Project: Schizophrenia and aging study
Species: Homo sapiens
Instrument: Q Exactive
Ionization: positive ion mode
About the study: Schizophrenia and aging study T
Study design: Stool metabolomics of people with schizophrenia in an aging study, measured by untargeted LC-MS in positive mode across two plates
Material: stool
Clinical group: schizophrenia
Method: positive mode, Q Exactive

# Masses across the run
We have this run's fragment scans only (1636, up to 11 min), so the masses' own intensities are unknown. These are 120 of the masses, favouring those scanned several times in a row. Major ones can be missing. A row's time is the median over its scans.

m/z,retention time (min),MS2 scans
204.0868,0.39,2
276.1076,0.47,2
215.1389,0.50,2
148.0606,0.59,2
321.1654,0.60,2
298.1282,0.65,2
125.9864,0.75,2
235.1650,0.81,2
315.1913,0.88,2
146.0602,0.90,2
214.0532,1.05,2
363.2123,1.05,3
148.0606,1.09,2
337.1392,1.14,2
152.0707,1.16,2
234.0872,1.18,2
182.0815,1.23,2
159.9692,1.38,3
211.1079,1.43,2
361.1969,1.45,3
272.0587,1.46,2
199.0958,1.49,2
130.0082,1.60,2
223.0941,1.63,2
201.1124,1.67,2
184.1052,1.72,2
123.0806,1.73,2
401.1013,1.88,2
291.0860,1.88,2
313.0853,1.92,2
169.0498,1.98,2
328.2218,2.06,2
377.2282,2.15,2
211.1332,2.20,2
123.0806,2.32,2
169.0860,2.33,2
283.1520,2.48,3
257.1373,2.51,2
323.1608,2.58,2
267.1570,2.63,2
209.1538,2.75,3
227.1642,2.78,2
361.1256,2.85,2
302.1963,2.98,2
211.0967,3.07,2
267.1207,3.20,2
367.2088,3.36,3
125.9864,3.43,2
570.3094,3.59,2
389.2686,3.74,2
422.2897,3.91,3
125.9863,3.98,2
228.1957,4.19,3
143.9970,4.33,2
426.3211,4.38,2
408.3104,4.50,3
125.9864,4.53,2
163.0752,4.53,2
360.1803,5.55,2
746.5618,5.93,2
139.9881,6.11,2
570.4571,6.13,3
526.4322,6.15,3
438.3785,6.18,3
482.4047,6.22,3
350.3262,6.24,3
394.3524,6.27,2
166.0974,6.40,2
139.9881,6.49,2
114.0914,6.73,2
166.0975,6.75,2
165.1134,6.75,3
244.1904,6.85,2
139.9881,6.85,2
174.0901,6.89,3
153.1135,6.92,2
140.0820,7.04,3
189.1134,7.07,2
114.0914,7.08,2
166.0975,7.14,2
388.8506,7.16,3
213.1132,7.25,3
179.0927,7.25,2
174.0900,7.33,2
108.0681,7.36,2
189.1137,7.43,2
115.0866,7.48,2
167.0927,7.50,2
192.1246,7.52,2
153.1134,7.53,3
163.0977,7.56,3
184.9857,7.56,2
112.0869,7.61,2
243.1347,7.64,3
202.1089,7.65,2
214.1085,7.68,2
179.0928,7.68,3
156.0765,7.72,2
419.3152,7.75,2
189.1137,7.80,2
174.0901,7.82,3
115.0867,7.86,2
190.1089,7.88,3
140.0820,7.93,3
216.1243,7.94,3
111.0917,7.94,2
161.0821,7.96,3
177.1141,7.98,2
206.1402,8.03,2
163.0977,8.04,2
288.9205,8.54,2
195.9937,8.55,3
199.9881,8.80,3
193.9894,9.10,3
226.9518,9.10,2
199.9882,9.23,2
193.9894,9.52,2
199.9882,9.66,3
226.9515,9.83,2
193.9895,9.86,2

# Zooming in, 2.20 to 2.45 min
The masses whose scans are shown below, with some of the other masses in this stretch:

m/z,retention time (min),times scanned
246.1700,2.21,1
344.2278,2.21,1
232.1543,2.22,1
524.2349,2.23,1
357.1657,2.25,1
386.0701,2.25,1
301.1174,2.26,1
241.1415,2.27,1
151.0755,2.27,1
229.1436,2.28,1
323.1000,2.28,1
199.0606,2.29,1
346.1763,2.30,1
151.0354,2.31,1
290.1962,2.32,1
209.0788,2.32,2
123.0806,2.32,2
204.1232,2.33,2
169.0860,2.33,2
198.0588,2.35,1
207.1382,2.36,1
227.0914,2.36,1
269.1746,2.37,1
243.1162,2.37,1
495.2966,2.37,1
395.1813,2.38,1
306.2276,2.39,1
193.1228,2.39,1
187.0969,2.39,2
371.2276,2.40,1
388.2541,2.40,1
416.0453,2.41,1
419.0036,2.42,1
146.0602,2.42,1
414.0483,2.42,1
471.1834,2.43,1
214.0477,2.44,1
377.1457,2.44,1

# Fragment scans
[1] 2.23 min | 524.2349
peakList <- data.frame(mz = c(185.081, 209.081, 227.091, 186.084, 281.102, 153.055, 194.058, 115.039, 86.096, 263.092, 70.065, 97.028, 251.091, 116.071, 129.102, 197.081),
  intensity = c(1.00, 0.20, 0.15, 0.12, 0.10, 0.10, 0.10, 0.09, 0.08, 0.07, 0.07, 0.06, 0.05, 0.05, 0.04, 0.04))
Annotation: Ion C22H38NO13+, likely [M+NH4]+ of C22H34O13; structure open.
Assigned peaks: 97.028 = C5H5O2+; 115.039 = C5H7O3+; 153.055 = C8H9O3+; 185.081 = C9H13O4+; 194.058 = C10H10O4+•; 197.081 = C10H13O4+; 209.081 = C11H13O4+; 227.091 = C11H15O5+; 251.091 = C13H15O5+; 263.092 = C14H15O5+; 281.102 = C14H17O6+

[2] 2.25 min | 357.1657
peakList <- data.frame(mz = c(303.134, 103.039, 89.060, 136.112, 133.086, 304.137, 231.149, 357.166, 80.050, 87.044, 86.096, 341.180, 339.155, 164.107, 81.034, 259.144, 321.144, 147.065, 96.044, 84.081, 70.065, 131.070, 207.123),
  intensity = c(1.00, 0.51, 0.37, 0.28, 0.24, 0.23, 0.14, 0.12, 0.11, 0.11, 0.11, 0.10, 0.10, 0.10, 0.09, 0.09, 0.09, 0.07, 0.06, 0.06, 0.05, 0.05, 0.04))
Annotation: Best ion formula, uncertain: C16H25N2O7+.
Assigned peaks: 70.065 = C4H8N+; 80.050 = C5H6N+; 81.034 = C5H5O+; 84.081 = C5H10N+; 86.096 = C5H12N+; 87.044 = C4H7O2+; 89.060 = C4H9O2+; 96.044 = C5H6NO+; 103.039 = C4H7O3+; 131.070 = C6H11O3+; 133.086 = C6H13O3+; 136.112 = C9H14N+; 147.065 = C6H11O4+; 164.107 = C10H14NO+; 207.123 = C9H19O5+; 231.149 = C14H19N2O+; 259.144 = C15H19N2O2+; 303.134 = C16H19N2O4+ (loss of 3 H2O); 321.144 = C16H21N2O5+ (loss of 2 H2O); 339.155 = C16H23N2O6+ (loss of H2O); 357.166 = C16H25N2O7+ precursor

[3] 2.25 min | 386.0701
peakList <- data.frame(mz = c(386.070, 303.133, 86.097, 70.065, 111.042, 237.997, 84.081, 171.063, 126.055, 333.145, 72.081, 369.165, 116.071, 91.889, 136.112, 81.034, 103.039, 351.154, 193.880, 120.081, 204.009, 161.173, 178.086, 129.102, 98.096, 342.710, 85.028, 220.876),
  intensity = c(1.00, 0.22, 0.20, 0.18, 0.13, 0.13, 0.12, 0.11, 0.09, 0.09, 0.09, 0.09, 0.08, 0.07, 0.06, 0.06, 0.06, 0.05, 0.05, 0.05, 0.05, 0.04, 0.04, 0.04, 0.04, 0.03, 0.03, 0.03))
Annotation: Small ions: 136.112 C9H14N+, 129.102 C6H13N2O+, 126.055 C6H8NO2+, 120.081 C8H10N+, 116.071 C5H10NO2+, 103.039 C4H7O3+, 98.096 C6H12N+, 86.097 C5H12N+, 85.028 C4H5O2+, 84.081 C5H10N+, 81.034 C5H5O+, 72.081 C4H10N+, 70.065 C4H8N+.

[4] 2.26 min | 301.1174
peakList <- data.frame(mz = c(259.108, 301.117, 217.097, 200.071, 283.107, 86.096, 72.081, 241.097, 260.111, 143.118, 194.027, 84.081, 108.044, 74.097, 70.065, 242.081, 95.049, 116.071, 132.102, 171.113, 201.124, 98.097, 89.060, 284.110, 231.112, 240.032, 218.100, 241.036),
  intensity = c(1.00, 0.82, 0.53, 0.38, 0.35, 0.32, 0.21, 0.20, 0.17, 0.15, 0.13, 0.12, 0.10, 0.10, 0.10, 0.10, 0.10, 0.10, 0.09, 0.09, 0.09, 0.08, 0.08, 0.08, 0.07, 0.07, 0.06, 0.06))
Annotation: Ion C16H17N2O4+, likely [M+H]+ of C16H16N2O4; structure open.
Chance of each structure for C16H16N2O4 [M+H]+: CC(=O)Nc1ccc(O)c(-c2cc(NC(C)=O)ccc2O)c1 0.27; CC(=O)Nc1cc(-c2ccc(O)c(NC(C)=O)c2)ccc1O 0.15; CC(=O)c1ccc(O)c(-c2cc(C(C)=O)c(N)c(N)c2O)c1 0.05; none of these 0.53
Assigned peaks: 70.065 = C4H8N+; 72.081 = C4H10N+; 84.081 = C5H10N+; 95.049 = C6H7O+; 98.097 = C6H12N+; 108.044 = C6H6NO+; 116.071 = C5H10NO2+; 200.071 = C12H10NO2+; 217.097 = C12H13N2O2+ (loss of C4H4O2); 231.112 = C13H15N2O2+ (loss of C3H2O2); 241.097 = C14H13N2O2+ (loss of C2H4O2); 242.081 = C14H12NO3+ (loss of C2H5NO); 259.108 = C14H15N2O3+ (loss of C2H2O); 283.107 = C16H15N2O3+ (loss of H2O); 301.117 = C16H17N2O4+ precursor

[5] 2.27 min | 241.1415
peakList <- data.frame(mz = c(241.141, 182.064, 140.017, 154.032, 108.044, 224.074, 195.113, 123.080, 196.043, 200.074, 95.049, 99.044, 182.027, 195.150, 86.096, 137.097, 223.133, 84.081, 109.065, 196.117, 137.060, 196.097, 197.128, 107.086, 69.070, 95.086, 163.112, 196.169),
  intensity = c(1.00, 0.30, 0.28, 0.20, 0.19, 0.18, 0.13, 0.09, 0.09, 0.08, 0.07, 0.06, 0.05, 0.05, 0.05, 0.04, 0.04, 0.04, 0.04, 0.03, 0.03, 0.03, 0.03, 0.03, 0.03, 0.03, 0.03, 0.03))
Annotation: Small ions: 163.112 C11H15O+, 123.080 C8H11O+, 109.065 C7H9O+, 99.044 C5H7O2+, 95.086 C7H11+, 95.049 C6H7O+, 86.096 C5H12N+, 84.081 C5H10N+, 69.070 C5H9+.

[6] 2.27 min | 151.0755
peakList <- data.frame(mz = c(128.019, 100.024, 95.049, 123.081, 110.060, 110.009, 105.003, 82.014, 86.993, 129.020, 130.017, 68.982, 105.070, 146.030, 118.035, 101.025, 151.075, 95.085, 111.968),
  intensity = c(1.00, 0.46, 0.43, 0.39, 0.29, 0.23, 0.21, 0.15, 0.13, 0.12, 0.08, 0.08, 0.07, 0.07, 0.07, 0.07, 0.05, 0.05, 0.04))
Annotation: Ion formula C9H11O2+; adduct and structure open. Some main peaks are unassigned, so the spectrum may be mixed.

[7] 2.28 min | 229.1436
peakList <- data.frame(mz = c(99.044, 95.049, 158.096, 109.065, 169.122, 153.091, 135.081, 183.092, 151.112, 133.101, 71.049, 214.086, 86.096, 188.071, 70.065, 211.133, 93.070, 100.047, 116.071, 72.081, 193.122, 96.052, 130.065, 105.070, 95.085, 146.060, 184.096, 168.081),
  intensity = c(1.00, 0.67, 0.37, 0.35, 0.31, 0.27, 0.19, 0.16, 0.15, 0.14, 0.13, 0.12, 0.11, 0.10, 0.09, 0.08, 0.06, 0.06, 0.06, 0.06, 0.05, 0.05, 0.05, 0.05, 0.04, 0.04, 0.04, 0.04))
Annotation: Neutral losses: C2H4O2 to 169.122. Small ions: 169.122 C10H17O2+, 158.096 C11H12N+, 151.112 C10H15O+, 130.065 C9H8N+, 109.065 C7H9O+, 99.044 C5H7O2+, 95.049 C6H7O+, 93.070 C7H9+, 86.096 C5H12N+, 72.081 C4H10N+, 71.049 C4H7O+, 70.065 C4H8N+.

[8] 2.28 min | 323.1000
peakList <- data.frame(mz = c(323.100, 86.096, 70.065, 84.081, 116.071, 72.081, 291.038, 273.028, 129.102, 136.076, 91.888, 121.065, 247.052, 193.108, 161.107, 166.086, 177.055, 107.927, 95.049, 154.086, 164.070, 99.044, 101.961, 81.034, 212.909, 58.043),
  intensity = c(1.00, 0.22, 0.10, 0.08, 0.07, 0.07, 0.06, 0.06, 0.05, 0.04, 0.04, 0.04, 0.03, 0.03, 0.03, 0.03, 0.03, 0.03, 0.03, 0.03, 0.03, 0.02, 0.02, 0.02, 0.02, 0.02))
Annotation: Appears at about the same time as scan 4, and together they fit one molecule, C16H16N2O4, as [M+H]+ there and [M+Na]+ here. So this ion is probably C16H16N2NaO4+.
Assigned peaks: 70.065 = C4H8N+; 72.081 = C4H10N+; 81.034 = C5H5O+; 84.081 = C5H10N+; 95.049 = C6H7O+; 99.044 = C5H7O2+; 116.071 = C5H10NO2+; 121.065 = C8H9O+; 136.076 = C8H10NO+; 154.086 = C8H12NO2+; 161.107 = C10H13N2+; 164.070 = C9H10NO2+; 166.086 = C9H12NO2+; 177.055 = C10H9O3+; 323.100 = C16H16N2NaO4+ precursor

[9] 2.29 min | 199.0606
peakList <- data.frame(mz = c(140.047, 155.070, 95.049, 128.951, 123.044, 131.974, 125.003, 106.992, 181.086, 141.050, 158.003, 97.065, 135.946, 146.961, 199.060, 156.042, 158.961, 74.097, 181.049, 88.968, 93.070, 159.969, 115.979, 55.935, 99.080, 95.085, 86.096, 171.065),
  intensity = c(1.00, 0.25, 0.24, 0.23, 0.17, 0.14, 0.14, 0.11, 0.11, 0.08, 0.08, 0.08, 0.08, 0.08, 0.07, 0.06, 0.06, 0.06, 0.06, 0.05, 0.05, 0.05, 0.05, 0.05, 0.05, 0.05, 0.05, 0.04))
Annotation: Tentatively Syringic acid, COc1cc(C(=O)O)cc(OC)c1O or a related isomer (C9H10O5, [M+H]+).
Chance of each structure for C9H10O5 [M+H]+: Syringic acid, COc1cc(C(=O)O)cc(OC)c1O 0.25; 3-Hydroxy-4,5-dimethoxybenzoic acid, COc1cc(C(=O)O)cc(O)c1OC 0.12; none of these 0.63
Assigned peaks: 93.070 = C7H9+; 95.049 = C6H7O+; 97.065 = C6H9O+; 99.080 = C6H11O+ (loss of C3O4); 123.044 = C7H7O2+ (loss of C2H4O3); 140.047 = C7H8O3+•; 155.070 = C8H11O3+ (loss of CO2); 171.065 = C8H11O4+ (loss of CO); 181.049 = C9H9O4+ (loss of H2O); 199.060 = C9H11O5+ precursor

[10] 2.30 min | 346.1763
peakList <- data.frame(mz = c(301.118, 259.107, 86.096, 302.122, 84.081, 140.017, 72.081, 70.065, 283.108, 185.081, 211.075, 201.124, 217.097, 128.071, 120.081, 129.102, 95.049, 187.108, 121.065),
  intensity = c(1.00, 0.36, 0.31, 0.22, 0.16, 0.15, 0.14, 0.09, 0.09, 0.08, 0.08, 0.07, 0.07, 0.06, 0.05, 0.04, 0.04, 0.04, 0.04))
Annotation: Best ion formula, uncertain: C18H24N3O4+. Another ion of the same compound would help confirm this.
Assigned peaks: 70.065 = C4H8N+; 72.081 = C4H10N+; 84.081 = C5H10N+; 86.096 = C5H12N+; 95.049 = C6H7O+; 120.081 = C8H10N+; 121.065 = C8H9O+; 128.071 = C6H10NO2+; 129.102 = C6H13N2O+; 185.081 = C9H13O4+; 187.108 = C8H15N2O3+; 201.124 = C9H17N2O3+; 211.075 = C14H11O2+; 217.097 = C12H13N2O2+; 259.107 = C14H15N2O3+ (loss of C4H9NO); 283.108 = C16H15N2O3+; 301.118 = C16H17N2O4+ (loss of C2H7N)

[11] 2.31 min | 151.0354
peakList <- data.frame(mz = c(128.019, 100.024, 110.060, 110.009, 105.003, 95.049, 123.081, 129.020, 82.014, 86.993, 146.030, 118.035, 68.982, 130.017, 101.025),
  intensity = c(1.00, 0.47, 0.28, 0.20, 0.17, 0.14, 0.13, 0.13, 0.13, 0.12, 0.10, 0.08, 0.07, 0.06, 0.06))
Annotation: Probably not a sample metabolite as such: magnesium adduct ion, MgC5H7N2O2+.

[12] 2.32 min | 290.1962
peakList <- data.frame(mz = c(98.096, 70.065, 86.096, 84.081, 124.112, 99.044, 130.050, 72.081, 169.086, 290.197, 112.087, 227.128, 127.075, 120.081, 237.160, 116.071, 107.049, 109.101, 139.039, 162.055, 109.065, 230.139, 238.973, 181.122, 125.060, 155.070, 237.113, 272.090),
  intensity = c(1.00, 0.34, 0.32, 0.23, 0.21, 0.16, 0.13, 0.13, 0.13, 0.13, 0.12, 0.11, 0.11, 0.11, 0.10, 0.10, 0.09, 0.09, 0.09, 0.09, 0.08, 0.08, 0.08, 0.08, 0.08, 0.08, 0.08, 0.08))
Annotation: Best ion formula, uncertain: C14H28NO5+. This scan alone may not settle the call.
Assigned peaks: 70.065 = C4H8N+; 72.081 = C4H10N+; 84.081 = C5H10N+; 86.096 = C5H12N+; 98.096 = C6H12N+; 99.044 = C5H7O2+; 107.049 = C7H7O+; 109.065 = C7H9O+; 109.101 = C8H13+; 116.071 = C5H10NO2+; 120.081 = C8H10N+; 124.112 = C8H14N+; 125.060 = C7H9O2+; 127.075 = C7H11O2+; 130.050 = C5H8NO3+; 139.039 = C7H7O3+; 155.070 = C8H11O3+; 181.122 = C11H17O2+; 227.128 = C12H19O4+; 230.139 = C11H20NO4+ (loss of C3H8O); 290.197 = C14H28NO5+ precursor

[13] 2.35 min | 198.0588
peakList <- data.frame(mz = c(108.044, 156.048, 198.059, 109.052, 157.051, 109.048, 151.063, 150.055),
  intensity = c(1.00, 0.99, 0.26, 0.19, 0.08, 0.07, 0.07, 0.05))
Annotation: Ion formula C9H12NO2S+; adduct and structure open.
Assigned peaks: 108.044 = C6H6NO+ (loss of C3H6OS); 109.052 = C6H7NO+•; 150.055 = C8H8NO2+ (loss of CH4S); 156.048 = C7H10NOS+ (loss of C2H2O); 198.059 = C9H12NO2S+ precursor

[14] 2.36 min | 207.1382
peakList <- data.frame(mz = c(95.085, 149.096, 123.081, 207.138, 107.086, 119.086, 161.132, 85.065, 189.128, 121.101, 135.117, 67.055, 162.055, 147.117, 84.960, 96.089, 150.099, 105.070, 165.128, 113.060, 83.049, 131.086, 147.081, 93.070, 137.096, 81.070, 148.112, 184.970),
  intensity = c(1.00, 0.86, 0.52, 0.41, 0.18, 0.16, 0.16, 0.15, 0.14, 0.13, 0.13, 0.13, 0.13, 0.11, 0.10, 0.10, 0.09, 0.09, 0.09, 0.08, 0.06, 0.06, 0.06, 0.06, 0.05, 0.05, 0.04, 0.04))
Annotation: Ion formula C13H19O2+; adduct and structure open.
Assigned peaks: 67.055 = C5H7+; 81.070 = C6H9+; 83.049 = C5H7O+; 85.065 = C5H9O+; 93.070 = C7H9+; 95.085 = C7H11+; 105.070 = C8H9+; 107.086 = C8H11+; 113.060 = C6H9O2+ (loss of C7H10); 119.086 = C9H11+ (loss of C4H8O2); 121.101 = C9H13+ (loss of C4H6O2); 123.081 = C8H11O+ (loss of C5H8O); 131.086 = C10H11+ (loss of C3H8O2); 135.117 = C10H15+ (loss of C3H4O2); 137.096 = C9H13O+ (loss of C4H6O); 147.081 = C10H11O+ (loss of C3H8O); 147.117 = C11H15+ (loss of C2H4O2); 149.096 = C10H13O+ (loss of C3H6O); 161.132 = C12H17+ (loss of CH2O2); 165.128 = C11H17O+ (loss of C2H2O); 189.128 = C13H17O+ (loss of H2O); 207.138 = C13H19O2+ precursor

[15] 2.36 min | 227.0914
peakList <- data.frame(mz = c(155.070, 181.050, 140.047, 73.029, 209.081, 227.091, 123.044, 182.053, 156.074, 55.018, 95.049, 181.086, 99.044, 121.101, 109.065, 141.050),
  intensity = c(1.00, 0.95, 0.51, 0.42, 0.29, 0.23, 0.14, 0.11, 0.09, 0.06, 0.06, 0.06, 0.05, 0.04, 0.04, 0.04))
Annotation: Ion C11H15O5+, likely [M+H]+ of C11H14O5; structure open. Likely class: Organooxygen compounds.
Chance of each structure for C11H14O5 [M+H]+: COc1cc(C(=O)CCO)cc(OC)c1O 0.44; COc1cc(C(=O)CCO)cc(CO)c1O 0.03; none of these 0.53
Assigned peaks: 55.018 = C3H3O+; 73.029 = C3H5O2+; 95.049 = C6H7O+; 99.044 = C5H7O2+; 109.065 = C7H9O+; 121.101 = C9H13+; 123.044 = C7H7O2+; 140.047 = C7H8O3+•; 155.070 = C8H11O3+ (loss of C3H4O2); 181.050 = C9H9O4+ (loss of C2H6O); 181.086 = C10H13O3+ (loss of CH2O2); 209.081 = C11H13O4+ (loss of H2O); 227.091 = C11H15O5+ precursor

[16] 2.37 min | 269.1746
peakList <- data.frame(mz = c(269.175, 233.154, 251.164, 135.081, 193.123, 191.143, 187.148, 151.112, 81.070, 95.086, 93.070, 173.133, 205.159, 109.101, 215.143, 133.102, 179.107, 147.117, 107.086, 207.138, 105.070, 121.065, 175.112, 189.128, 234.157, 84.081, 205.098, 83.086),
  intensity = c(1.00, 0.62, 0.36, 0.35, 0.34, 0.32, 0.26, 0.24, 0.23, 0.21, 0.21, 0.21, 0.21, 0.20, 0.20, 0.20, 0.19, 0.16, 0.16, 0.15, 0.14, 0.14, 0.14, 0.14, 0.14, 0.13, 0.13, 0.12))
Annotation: Precursor ion composition C15H25O4+; no structure assigned.
Assigned peaks: 81.070 = C6H9+; 83.086 = C6H11+; 93.070 = C7H9+; 95.086 = C7H11+; 105.070 = C8H9+; 107.086 = C8H11+; 109.101 = C8H13+; 121.065 = C8H9O+; 133.102 = C10H13+; 135.081 = C9H11O+; 147.117 = C11H15+; 151.112 = C10H15O+; 173.133 = C13H17+; 175.112 = C12H15O+; 179.107 = C11H15O2+ (loss of C4H10O2); 187.148 = C14H19+; 189.128 = C13H17O+; 191.143 = C13H19O+ (loss of C2H6O3); 193.123 = C12H17O2+ (loss of C3H8O2); 205.159 = C14H21O+ (loss of CH2O2 + H2O); 207.138 = C13H19O2+ (loss of C2H6O2); 215.143 = C15H19O+ (loss of 3 H2O); 233.154 = C15H21O2+ (loss of 2 H2O); 251.164 = C15H23O3+ (loss of H2O); 269.175 = C15H25O4+ precursor

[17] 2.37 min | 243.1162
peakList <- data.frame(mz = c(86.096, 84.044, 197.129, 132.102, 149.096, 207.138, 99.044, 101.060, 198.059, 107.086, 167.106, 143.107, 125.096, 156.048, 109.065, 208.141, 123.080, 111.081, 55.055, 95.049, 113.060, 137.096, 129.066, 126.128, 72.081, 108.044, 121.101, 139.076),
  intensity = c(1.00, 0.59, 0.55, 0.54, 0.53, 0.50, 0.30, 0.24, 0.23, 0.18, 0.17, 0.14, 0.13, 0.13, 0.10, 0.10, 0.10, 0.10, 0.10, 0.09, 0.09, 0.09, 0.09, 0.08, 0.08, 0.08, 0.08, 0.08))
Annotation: Best ion formula, uncertain: C11H19N2O2S+.
Assigned peaks: 55.055 = C4H7+; 72.081 = C4H10N+; 84.044 = C4H6NO+; 86.096 = C5H12N+; 95.049 = C6H7O+; 99.044 = C5H7O2+; 101.060 = C5H9O2+; 107.086 = C8H11+; 108.044 = C6H6NO+; 109.065 = C7H9O+; 111.081 = C7H11O+; 113.060 = C6H9O2+; 121.101 = C9H13+; 123.080 = C8H11O+; 125.096 = C8H13O+; 126.128 = C8H16N+; 129.066 = C5H9N2O2+; 132.102 = C6H14NO2+; 137.096 = C9H13O+; 139.076 = C8H11O2+; 143.107 = C8H15O2+; 149.096 = C10H13O+ (loss of CH6N2OS); 156.048 = C7H10NOS+ (loss of C4H9NO); 167.106 = C10H15O2+ (loss of CH4N2S); 197.129 = C10H17N2O2+ (loss of CH2S); 198.059 = C9H12NO2S+ (loss of C2H7N)

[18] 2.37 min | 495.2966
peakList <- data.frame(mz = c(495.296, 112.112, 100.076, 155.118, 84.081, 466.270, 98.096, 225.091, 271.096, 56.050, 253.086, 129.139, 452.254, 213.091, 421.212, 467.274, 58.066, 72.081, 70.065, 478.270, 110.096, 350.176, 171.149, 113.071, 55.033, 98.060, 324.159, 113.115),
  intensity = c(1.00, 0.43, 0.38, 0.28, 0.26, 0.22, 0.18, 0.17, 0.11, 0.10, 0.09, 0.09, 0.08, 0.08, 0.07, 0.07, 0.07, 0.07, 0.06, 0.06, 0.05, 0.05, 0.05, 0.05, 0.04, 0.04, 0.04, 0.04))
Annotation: Ion C28H39N4O4+, likely [M+H]+ of C28H38N4O4; structure open.
Chance of each structure for C28H38N4O4 [M+H]+: O=C1CC2NCCCNCCCCN(CCCN1)C(=O)CCc1ccc(O)c(c1)Oc1ccc2cc1 (in silico) 0.17; O=C1CC2NCCCNCCCCN(CCCN1)C(=O)C(Cc1ccc(O)cc1)c1cc2ccc1O (in silico) 0.03; none of these 0.80
Assigned peaks: 56.050 = C3H6N+; 58.066 = C3H8N+; 70.065 = C4H8N+; 72.081 = C4H10N+; 84.081 = C5H10N+; 98.060 = C5H8NO+; 98.096 = C6H12N+; 100.076 = C5H10NO+; 110.096 = C7H12N+; 112.112 = C7H14N+; 113.071 = C5H9N2O+; 129.139 = C7H17N2+; 155.118 = C8H15N2O+; 171.149 = C9H19N2O+; 213.091 = C14H13O2+; 225.091 = C15H13O2+; 253.086 = C16H13O3+; 271.096 = C16H15O4+; 324.159 = C20H22NO3+; 350.176 = C22H24NO3+; 421.212 = C25H29N2O4+ (loss of C3H10N2); 452.254 = C26H34N3O4+ (loss of C2H5N); 466.270 = C27H36N3O4+ (loss of CH3N); 478.270 = C28H36N3O4+ (loss of NH3); 495.296 = C28H39N4O4+ precursor

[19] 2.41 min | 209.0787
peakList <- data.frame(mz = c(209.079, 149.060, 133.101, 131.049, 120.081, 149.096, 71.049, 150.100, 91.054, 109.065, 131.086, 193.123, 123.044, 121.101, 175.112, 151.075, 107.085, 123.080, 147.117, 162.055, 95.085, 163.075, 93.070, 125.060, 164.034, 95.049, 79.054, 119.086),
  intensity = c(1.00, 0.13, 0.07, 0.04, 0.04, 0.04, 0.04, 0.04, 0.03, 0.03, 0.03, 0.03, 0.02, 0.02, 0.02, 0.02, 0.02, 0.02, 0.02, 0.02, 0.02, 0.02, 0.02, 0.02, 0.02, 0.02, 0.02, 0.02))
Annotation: Small ions: 125.060 C7H9O2+, 123.080 C8H11O+, 109.065 C7H9O+, 107.085 C8H11+, 95.085 C7H11+, 95.049 C6H7O+, 93.070 C7H9+, 79.054 C6H7+, 71.049 C4H7O+.

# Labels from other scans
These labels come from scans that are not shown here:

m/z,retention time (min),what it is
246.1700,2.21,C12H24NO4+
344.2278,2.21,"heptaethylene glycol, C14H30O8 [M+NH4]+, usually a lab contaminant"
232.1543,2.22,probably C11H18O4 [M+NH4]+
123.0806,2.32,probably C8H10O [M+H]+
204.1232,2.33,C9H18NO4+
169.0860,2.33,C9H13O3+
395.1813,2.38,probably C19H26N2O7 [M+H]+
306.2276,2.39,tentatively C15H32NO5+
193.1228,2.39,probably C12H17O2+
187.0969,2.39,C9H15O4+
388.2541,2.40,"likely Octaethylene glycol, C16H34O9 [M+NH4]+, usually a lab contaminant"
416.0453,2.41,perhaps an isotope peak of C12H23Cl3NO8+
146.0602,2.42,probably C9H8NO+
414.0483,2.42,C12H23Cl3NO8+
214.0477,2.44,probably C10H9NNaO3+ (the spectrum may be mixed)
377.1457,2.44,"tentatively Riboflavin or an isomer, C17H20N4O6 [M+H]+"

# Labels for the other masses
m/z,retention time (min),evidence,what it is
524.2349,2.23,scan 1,probably C22H34O13 [M+NH4]+
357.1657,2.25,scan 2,tentatively C16H25N2O7+
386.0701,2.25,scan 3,unknown
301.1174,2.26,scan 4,probably C16H16N2O4 [M+H]+
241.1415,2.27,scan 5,unknown
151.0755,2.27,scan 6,probably C9H11O2+ (the spectrum may be mixed)
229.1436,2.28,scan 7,unknown
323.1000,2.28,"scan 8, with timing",probably [M+Na]+ of the molecule that gives 301.1174 (C16H16N2O4)
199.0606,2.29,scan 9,"tentatively Syringic acid or an isomer, C9H10O5 [M+H]+"
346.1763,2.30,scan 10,tentatively C18H24N3O4+
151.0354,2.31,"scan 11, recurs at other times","probably a magnesium adduct ion (perhaps background, or a peak's tail)"
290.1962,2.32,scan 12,tentatively C14H28NO5+
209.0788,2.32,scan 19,unknown
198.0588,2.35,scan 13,C9H12NO2S+
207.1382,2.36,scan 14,C13H19O2+
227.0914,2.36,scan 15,probably C11H14O5 [M+H]+
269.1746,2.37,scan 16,C15H25O4+
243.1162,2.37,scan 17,tentatively C11H19N2O2S+
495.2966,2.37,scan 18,probably C28H38N4O4 [M+H]+
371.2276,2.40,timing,"probably [M+H]+ of the molecule that gives 388.2541 (likely Octaethylene glycol), usually a lab contaminant"
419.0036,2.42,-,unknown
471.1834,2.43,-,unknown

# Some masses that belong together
- At 2.26 min, 2 masses probably come from one molecule, C16H16N2O4: 301.1174 [M+H]+ and 323.1000 [M+Na]+.
- At 2.40 min, 2 masses probably come from one molecule, likely Octaethylene glycol (C16H34O9), usually a lab contaminant: 388.2541 [M+NH4]+ and 371.2276 [M+H]+.